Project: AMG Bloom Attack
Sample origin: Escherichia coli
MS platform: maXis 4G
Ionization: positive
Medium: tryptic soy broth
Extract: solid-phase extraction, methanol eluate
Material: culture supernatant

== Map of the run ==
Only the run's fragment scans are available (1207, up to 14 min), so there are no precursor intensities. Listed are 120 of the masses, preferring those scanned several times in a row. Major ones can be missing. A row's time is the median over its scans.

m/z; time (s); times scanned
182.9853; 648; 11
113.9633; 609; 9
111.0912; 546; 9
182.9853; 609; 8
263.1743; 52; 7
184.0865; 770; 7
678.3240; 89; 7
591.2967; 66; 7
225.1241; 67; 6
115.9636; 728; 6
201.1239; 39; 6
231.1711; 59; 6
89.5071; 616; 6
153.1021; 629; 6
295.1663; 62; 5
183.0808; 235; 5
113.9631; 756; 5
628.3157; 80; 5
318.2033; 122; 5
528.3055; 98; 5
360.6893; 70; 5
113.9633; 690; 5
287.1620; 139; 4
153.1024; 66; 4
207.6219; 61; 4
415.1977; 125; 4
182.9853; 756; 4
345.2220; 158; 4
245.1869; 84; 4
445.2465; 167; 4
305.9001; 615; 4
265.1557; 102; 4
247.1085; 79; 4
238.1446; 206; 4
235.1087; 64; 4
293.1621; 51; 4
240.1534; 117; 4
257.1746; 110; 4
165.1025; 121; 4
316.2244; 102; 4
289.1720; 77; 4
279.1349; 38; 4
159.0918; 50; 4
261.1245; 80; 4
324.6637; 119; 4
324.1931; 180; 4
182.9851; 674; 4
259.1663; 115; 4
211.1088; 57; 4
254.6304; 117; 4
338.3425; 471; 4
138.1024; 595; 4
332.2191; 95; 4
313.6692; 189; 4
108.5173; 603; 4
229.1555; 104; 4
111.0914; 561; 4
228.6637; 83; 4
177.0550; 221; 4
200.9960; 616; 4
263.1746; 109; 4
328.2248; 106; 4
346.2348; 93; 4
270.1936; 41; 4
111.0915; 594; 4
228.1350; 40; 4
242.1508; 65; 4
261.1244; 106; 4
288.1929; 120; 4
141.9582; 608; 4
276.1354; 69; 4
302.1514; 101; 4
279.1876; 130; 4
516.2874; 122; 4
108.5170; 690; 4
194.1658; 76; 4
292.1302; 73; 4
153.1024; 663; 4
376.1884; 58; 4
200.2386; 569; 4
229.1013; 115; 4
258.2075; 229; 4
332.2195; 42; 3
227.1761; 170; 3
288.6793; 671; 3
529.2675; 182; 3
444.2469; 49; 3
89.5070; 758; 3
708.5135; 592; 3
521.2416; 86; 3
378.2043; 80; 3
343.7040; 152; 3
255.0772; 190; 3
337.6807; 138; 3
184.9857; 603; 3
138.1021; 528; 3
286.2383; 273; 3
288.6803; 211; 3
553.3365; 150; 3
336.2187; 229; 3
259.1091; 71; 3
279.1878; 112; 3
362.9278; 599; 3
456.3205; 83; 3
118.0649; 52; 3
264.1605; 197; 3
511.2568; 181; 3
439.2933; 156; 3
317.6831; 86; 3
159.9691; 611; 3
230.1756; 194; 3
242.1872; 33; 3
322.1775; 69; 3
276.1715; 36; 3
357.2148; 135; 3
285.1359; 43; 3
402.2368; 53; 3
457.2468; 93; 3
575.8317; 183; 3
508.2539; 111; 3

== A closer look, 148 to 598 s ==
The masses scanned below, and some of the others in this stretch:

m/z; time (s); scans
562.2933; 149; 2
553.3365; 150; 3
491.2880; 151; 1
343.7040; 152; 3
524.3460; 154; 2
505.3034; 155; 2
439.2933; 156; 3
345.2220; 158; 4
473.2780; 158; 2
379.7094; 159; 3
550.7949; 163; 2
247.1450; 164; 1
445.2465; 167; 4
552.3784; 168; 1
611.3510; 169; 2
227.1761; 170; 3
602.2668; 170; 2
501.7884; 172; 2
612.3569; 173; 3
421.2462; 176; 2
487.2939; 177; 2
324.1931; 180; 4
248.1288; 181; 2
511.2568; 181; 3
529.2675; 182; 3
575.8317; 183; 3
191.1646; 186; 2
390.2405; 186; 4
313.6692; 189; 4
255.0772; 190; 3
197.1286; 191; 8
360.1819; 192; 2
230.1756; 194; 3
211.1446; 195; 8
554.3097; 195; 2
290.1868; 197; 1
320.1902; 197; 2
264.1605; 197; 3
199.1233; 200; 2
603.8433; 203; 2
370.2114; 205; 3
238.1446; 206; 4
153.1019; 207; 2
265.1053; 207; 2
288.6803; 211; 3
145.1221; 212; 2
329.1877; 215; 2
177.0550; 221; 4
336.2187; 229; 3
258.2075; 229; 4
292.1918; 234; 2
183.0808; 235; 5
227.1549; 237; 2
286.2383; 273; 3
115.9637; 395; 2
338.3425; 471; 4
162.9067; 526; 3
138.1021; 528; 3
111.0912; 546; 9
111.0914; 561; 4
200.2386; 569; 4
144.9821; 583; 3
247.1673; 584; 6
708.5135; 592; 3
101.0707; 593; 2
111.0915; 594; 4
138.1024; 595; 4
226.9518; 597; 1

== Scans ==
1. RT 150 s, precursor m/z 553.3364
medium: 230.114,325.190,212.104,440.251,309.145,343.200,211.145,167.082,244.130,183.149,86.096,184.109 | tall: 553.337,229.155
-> Likely formula C26H44N6O7 ([M+H]+, ion C26H45N6O7+). Confidence 0.96.
Peak formulas, by exact mass:
  86.096 = C5H12N+
  167.082 = C8H11N2O2+
  183.149 = C10H19N2O+
  184.109 = C8H14N3O2+
  211.145 = C11H19N2O2+
  212.104 = C9H14N3O3+
  229.155 = C11H21N2O3+
  230.114 = C9H16N3O4+
  244.130 = C10H18N3O4+
  309.145 = C15H21N2O5+
  325.190 = C15H25N4O4+
  553.337 = C26H45N6O7+ (precursor)

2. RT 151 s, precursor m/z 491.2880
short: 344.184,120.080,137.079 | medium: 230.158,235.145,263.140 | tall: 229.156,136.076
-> Likely formula C25H38N4O6 ([M+H]+, ion C25H39N4O6+). Confidence 0.98. Class: Carboxylic acids and derivatives.
Structure candidates for C25H38N4O6 [M+H]+, most likely first:
  tyrosyl-l-valyl-l-prolyl-l-leucine, CC(C)CC(NC(=O)C1CCCN1C(=O)C(NC(=O)C(N)Cc1ccc(O)cc1)C(C)C)C(=O)O 46%
  CCC(C)C(NC(=O)C1CCCN1C(=O)C(NC(=O)C(N)Cc1ccc(O)cc1)C(C)C)C(=O)O (in silico) 9%
  none of these 45%
Peak formulas, by exact mass:
  136.076 = C8H10NO+
  229.156 = C11H21N2O3+
  235.145 = C13H19N2O2+
  263.140 = C14H19N2O3+

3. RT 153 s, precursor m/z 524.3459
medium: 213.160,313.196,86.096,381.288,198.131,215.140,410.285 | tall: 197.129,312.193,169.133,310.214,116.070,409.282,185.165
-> Likely formula C26H45N5O6 ([M+H]+, ion C26H46N5O6+). Confidence 0.98. Class: Polypeptides.
Structure candidates for C26H45N5O6 [M+H]+, most likely first:
  CC(C)CC(NC(=O)C(N)C(C)C)C(=O)N1CCCC1C(=O)NC(C(=O)N1CCCC1C(=O)O)C(C)C 45%
  CCC(C)C(NC(=O)C(N)C(C)C)C(=O)N1CCCC1C(=O)NC(C(=O)N1CCCC1C(=O)O)C(C)C (in silico) 5%
  none of these 50%
Peak formulas, by exact mass:
  86.096 = C5H12N+
  116.070 = C5H10NO2+
  169.133 = C9H17N2O+
  185.165 = C10H21N2O+
  197.129 = C10H17N2O2+
  213.160 = C11H21N2O2+
  215.140 = C10H19N2O3+
  310.214 = C16H28N3O3+
  312.193 = C15H26N3O4+
  409.282 = C21H37N4O4+

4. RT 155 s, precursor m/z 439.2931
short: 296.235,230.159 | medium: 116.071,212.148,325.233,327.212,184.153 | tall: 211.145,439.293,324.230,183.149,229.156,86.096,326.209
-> Likely formula C22H38N4O5 ([M+H]+, ion C22H39N4O5+). Confidence 0.99. Class: Polypeptides.
Structure candidates for C22H38N4O5 [M+H]+, most likely first:
  CC(C)CC(N)C(=O)N1CCCC1C(=O)NC(CC(C)C)C(=O)N1CCCC1C(=O)O (in silico) 7%
  CCC(C)C(N)C(=O)N1CCCC1C(=O)NC(CC(C)C)C(=O)N1CCCC1C(=O)O (in silico) 4%
  CCC(C)C(NC(=O)C1CCCN1C(=O)C(N)CC(C)C)C(=O)N1CCCC1C(=O)O (in silico) 3%
  none of these 86%
Peak formulas, by exact mass:
  86.096 = C5H12N+
  116.071 = C5H10NO2+
  183.149 = C10H19N2O+
  211.145 = C11H19N2O2+
  229.156 = C11H21N2O3+
  324.230 = C17H30N3O3+
  439.293 = C22H39N4O5+ (precursor)

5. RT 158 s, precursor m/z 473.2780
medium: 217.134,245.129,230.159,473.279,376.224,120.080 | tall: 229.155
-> Likely formula C25H36N4O5 ([M+H]+, ion C25H37N4O5+). Confidence 1.00.
Structure candidates for C25H36N4O5 [M+H]+, most likely first:
  CCC(C)C(NC(=O)C1CCCN1C(=O)C(Cc1ccccc1)NC(=O)C1CCCN1)C(=O)O (in silico) 19%
  CC(C)CC(NC(=O)C1CCCN1C(=O)C(Cc1ccccc1)NC(=O)C1CCCN1)C(=O)O (in silico) 3%
  none of these 78%
Peak formulas, by exact mass:
  120.080 = C8H10N+
  217.134 = C13H17N2O+
  229.155 = C11H21N2O3+
  245.129 = C14H17N2O2+
  376.224 = C20H30N3O4+ (C5H7NO lost)
  473.279 = C25H37N4O5+ (precursor)

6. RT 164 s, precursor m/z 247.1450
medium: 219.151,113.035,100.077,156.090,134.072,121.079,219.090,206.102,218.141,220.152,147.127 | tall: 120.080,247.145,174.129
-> Composition C14H19N2O2+; not identified further. Confidence 0.91. Class: Carboxylic acids and derivatives.
Peak formulas, by exact mass:
  100.077 = C5H10NO+
  113.035 = C4H5N2O2+
  120.080 = C8H10N+
  174.129 = C12H16N+ (C2H3NO2 lost)
  219.151 = C13H19N2O+ (CO lost)
  247.145 = C14H19N2O2+ (precursor)

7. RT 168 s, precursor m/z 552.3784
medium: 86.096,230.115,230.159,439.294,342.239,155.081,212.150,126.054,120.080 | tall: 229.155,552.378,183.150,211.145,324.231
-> Likely formula C28H49N5O6 ([M+H]+, ion C28H50N5O6+). Confidence 0.95.
Structure candidates for C28H49N5O6 [M+H]+, most likely first:
  CC(C)CC(N)C(=O)N1CCCC1C(=O)NC(CC(C)C)C(=O)N1CCCC1C(=O)NC(CC(C)C)C(=O)O 33%
  CCC(C)C(N)C(=O)N1CCCC1C(=O)NC(C(=O)N1CCCC1C(=O)NC(C(=O)O)C(C)CC)C(C)CC (in silico) 10%
  none of these 57%
Peak formulas, by exact mass:
  86.096 = C5H12N+
  120.080 = C8H10N+
  155.081 = C7H11N2O2+
  183.150 = C10H19N2O+
  211.145 = C11H19N2O2+
  229.155 = C11H21N2O3+
  324.231 = C17H30N3O3+
  552.378 = C28H50N5O6+ (precursor)

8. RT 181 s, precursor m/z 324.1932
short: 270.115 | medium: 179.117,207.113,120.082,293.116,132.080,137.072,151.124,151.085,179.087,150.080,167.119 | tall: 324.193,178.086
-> Likely formula C16H25N3O4 ([M+H]+, ion C16H26N3O4+). Confidence 0.83. Class: Carboxylic acids and derivatives. This scan alone may not settle the call.
Peak formulas, by exact mass:
  120.082 = C8H10N+
  132.080 = C9H10N+
  137.072 = C7H9N2O+
  151.085 = C8H11N2O+
  151.124 = C9H15N2+
  167.119 = C9H15N2O+
  178.086 = C10H12NO2+
  179.117 = C10H15N2O+
  207.113 = C11H15N2O2+
  324.193 = C16H26N3O4+ (precursor)

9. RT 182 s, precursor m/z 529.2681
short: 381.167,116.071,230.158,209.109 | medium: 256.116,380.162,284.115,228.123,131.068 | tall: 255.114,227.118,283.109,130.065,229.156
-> Best ion formula, uncertain: C27H37N4O7+. This ion alone may not settle the call. Confidence 0.87.
Peak formulas, by exact mass:
  130.065 = C9H8N+
  227.118 = C14H15N2O+
  229.156 = C11H21N2O3+
  255.114 = C15H15N2O2+
  283.109 = C16H15N2O3+

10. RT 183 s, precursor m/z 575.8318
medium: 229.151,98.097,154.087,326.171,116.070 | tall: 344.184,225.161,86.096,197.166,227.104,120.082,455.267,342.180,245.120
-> Low-mass fragments fit 120.082 C8H10N+, 116.070 C5H10NO2+, 98.097 C6H12N+, 86.096 C5H12N+. Possible markers: 120.082 (phenylalanine immonium), 86.096 (leucine or isoleucine immonium).

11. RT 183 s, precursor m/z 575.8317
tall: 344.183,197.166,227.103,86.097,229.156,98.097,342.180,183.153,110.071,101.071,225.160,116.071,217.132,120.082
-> Low-mass fragments fit 116.071 C5H10NO2+, 101.071 C4H9N2O+, 98.097 C6H12N+, 86.097 C5H12N+. Possible markers: 86.097 (leucine or isoleucine immonium).

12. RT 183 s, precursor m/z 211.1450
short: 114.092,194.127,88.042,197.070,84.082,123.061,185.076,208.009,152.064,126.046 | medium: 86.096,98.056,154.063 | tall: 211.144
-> Best ion formula, uncertain: C11H19N2O2+.

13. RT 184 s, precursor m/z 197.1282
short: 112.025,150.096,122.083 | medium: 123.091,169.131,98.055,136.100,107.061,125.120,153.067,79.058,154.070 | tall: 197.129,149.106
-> Best ion formula, uncertain: C10H17N2O2+. Confidence 0.58.
Peak formulas, by exact mass:
  107.061 = C6H7N2+ (C4H10O2 lost)
  123.091 = C7H11N2+ (C3H6O2 lost)
  149.106 = C9H13N2+ (CH4O2 lost)
  153.067 = C7H9N2O2+ (C3H8 lost)
  197.129 = C10H17N2O2+ (precursor)

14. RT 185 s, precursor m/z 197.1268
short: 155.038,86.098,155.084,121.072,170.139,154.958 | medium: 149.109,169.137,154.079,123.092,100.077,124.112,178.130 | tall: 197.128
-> Best ion formula, uncertain: C10H17N2O2+. This scan alone may not settle the call.

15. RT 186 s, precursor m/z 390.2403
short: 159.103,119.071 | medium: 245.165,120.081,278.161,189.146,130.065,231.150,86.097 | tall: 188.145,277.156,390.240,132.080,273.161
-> Best ion formula, uncertain: C21H32N3O4+. Confidence 0.78.
Peak formulas, by exact mass:
  86.097 = C5H12N+
  119.071 = C5H11O3+
  120.081 = C8H10N+
  130.065 = C9H8N+
  132.080 = C9H10N+
  159.103 = C8H15O3+
  188.145 = C13H18N+
  231.150 = C14H19N2O+
  245.165 = C15H21N2O+
  273.161 = C16H21N2O2+
  390.240 = C21H32N3O4+ (precursor)

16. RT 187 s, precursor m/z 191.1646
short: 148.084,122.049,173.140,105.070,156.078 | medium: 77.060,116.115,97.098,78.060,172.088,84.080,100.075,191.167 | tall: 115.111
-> Likely formula C10H22O3 ([M+H]+, ion C10H23O3+). This scan alone may not settle the call. Confidence 0.84.
Structure candidates for C10H22O3 [M+H]+, most likely first:
  1-(1-butoxypropan-2-yloxy)propan-2-ol, CCCCOCC(C)OCC(C)O 12%
  none of these 88%
Peak formulas, by exact mass:
  77.060 = C3H9O2+
  115.111 = C7H15O+ (C3H8O2 lost)

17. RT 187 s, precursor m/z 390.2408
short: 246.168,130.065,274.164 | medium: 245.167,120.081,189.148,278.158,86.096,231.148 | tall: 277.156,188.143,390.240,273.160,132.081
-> Best ion formula, uncertain: C21H32N3O4+. Confidence 0.78.
Peak formulas, by exact mass:
  86.096 = C5H12N+
  120.081 = C8H10N+
  130.065 = C9H8N+
  132.081 = C9H10N+
  188.143 = C13H18N+
  231.148 = C14H19N2O+
  245.167 = C15H21N2O+
  273.160 = C16H21N2O2+
  390.240 = C21H32N3O4+ (precursor)

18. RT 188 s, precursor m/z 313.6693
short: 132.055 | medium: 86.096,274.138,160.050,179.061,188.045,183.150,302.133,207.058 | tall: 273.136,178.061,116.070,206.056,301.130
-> Low-mass fragments fit 86.096 C5H12N+. Possible markers: 86.096 (leucine or isoleucine immonium).

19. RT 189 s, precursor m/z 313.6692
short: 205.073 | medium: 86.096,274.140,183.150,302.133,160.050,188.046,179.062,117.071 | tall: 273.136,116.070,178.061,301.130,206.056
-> Low-mass fragments fit 86.096 C5H12N+. Possible markers: 86.096 (leucine or isoleucine immonium).

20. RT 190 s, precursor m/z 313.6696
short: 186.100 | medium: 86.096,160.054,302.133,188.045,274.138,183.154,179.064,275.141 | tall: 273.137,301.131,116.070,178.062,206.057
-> Low-mass fragments fit 86.096 C5H12N+.

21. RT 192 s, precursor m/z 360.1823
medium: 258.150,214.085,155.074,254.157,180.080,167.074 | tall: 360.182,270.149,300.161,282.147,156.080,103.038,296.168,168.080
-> Likely formula C20H25NO5 ([M+H]+, ion C20H26NO5+). Confidence 0.78.
Peak formulas, by exact mass:
  103.038 = C4H7O3+
  156.080 = C11H10N+
  168.080 = C12H10N+
  180.080 = C13H10N+
  214.085 = C13H12NO2+
  254.157 = C17H20NO+
  258.150 = C16H20NO2+
  270.149 = C17H20NO2+ (C3H6O3 lost)
  300.161 = C18H22NO3+ (C2H4O2 lost)

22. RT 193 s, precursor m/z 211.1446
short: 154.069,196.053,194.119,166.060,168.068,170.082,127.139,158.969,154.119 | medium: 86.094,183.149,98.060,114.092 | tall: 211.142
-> Composition C11H19N2O2+; not identified further.

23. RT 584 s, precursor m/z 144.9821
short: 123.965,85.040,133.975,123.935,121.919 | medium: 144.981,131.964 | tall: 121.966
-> Likely inorganic or metal-containing ion. Confidence 0.80.

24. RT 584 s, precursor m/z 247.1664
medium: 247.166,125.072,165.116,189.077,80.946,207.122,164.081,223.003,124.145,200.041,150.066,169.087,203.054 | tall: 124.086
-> Best ion formula, uncertain: C12H19N6+. This scan alone may not settle the call. Confidence 0.90.
Peak formulas, by exact mass:
  124.086 = C6H10N3+
  247.166 = C12H19N6+ (precursor)

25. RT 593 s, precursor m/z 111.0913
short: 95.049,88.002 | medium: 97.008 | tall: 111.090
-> Best ion formula, uncertain: C6H11N2+.

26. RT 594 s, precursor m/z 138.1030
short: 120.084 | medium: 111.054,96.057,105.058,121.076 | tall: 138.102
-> Likely formula C7H11N3 ([M+H]+, ion C7H12N3+). Confidence 0.95.
Structure candidates for C7H11N3 [M+H]+, most likely first:
  Isaxonine, CC(C)Nc1ncccn1 41%
  6-methanimidoylcyclohexa-1,5-diene-1,3-diamine, N=CC1=CCC(N)C=C1N 9%
  1-cyano-N-ethylidene-N'-propan-2-ylmethanimidamide, CC=NC(C#N)=NC(C)C 4%
  none of these 46%
Peak formulas, by exact mass:
  96.057 = C4H6N3+ (C3H6 lost)
  121.076 = C7H9N2+ (NH3 lost)
  138.102 = C7H12N3+ (precursor)

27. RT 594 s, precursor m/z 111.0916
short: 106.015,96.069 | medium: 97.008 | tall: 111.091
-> Best ion formula, uncertain: C6H11N2+.

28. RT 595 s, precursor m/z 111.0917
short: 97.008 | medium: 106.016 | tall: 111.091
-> Best ion formula, uncertain: C6H11N2+. This scan alone may not settle the call.

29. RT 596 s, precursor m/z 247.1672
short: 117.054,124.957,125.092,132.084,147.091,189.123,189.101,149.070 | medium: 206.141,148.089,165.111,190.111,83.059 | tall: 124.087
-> Best ion formula, uncertain: C12H19N6+. This scan alone may not settle the call. Confidence 0.90.
Peak formulas, by exact mass:
  124.087 = C6H10N3+
  190.111 = C9H12N5+ (C3H7N lost)
  206.141 = C10H16N5+ (C2H3N lost)

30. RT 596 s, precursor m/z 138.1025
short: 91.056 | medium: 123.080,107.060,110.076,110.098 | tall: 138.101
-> Neutral losses: CH5N to 107.060. Low-mass fragments fit 110.098 C7H12N+.

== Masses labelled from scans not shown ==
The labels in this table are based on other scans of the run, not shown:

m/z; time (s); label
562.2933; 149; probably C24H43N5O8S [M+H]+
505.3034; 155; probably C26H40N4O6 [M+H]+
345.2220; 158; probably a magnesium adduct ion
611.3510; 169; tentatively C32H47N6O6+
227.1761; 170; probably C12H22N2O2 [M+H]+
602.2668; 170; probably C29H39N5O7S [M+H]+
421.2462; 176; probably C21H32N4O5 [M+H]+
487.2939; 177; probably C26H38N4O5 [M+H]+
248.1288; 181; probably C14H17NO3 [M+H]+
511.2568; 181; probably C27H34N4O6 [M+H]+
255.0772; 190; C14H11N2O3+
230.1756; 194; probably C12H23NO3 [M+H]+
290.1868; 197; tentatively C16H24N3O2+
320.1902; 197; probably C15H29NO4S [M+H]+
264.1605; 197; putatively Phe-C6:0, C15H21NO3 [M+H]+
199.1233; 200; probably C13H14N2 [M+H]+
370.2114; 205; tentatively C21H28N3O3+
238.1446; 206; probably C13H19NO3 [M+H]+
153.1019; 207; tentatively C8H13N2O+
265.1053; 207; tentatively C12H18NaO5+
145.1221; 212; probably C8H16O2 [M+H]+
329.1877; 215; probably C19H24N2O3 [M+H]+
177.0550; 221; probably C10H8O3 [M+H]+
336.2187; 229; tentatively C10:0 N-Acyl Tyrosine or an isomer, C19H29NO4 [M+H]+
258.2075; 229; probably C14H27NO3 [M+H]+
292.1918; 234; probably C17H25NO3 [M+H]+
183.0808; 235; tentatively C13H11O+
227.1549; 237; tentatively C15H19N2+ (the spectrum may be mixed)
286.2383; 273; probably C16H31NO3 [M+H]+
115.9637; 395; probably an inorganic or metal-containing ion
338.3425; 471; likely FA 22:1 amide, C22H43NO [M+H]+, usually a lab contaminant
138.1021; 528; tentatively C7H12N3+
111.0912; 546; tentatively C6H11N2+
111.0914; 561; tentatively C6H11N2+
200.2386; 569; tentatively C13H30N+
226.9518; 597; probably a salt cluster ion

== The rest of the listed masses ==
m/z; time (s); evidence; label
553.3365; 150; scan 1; probably C26H44N6O7 [M+H]+
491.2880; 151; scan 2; probably C25H38N4O6 [M+H]+
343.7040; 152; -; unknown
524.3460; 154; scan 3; probably C26H45N5O6 [M+H]+
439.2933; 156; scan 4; probably C22H38N4O5 [M+H]+
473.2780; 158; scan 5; probably C25H36N4O5 [M+H]+
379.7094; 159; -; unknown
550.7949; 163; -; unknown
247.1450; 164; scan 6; C14H19N2O2+
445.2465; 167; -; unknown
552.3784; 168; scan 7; probably C28H49N5O6 [M+H]+
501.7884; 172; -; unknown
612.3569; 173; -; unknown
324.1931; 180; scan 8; probably C16H25N3O4 [M+H]+
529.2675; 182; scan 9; tentatively C27H37N4O7+
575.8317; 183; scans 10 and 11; unknown
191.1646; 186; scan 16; probably C10H22O3 [M+H]+
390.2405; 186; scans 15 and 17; tentatively C21H32N3O4+
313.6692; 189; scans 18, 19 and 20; unknown
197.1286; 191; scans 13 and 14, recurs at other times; tentatively C10H17N2O2+ (perhaps background, or a peak's tail)
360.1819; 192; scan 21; probably C20H25NO5 [M+H]+
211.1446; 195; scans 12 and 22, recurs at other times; tentatively C11H19N2O2+ (perhaps background, or a peak's tail)
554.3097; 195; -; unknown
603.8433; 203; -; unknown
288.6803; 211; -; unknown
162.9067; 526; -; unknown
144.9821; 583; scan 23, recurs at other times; probably an inorganic or metal-containing ion (perhaps background, or a peak's tail)
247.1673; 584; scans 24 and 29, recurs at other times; tentatively C12H19N6+ (perhaps background, or a peak's tail)
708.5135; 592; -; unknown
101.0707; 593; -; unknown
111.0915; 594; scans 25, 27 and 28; tentatively C6H11N2+
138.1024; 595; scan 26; probably C7H11N3 [M+H]+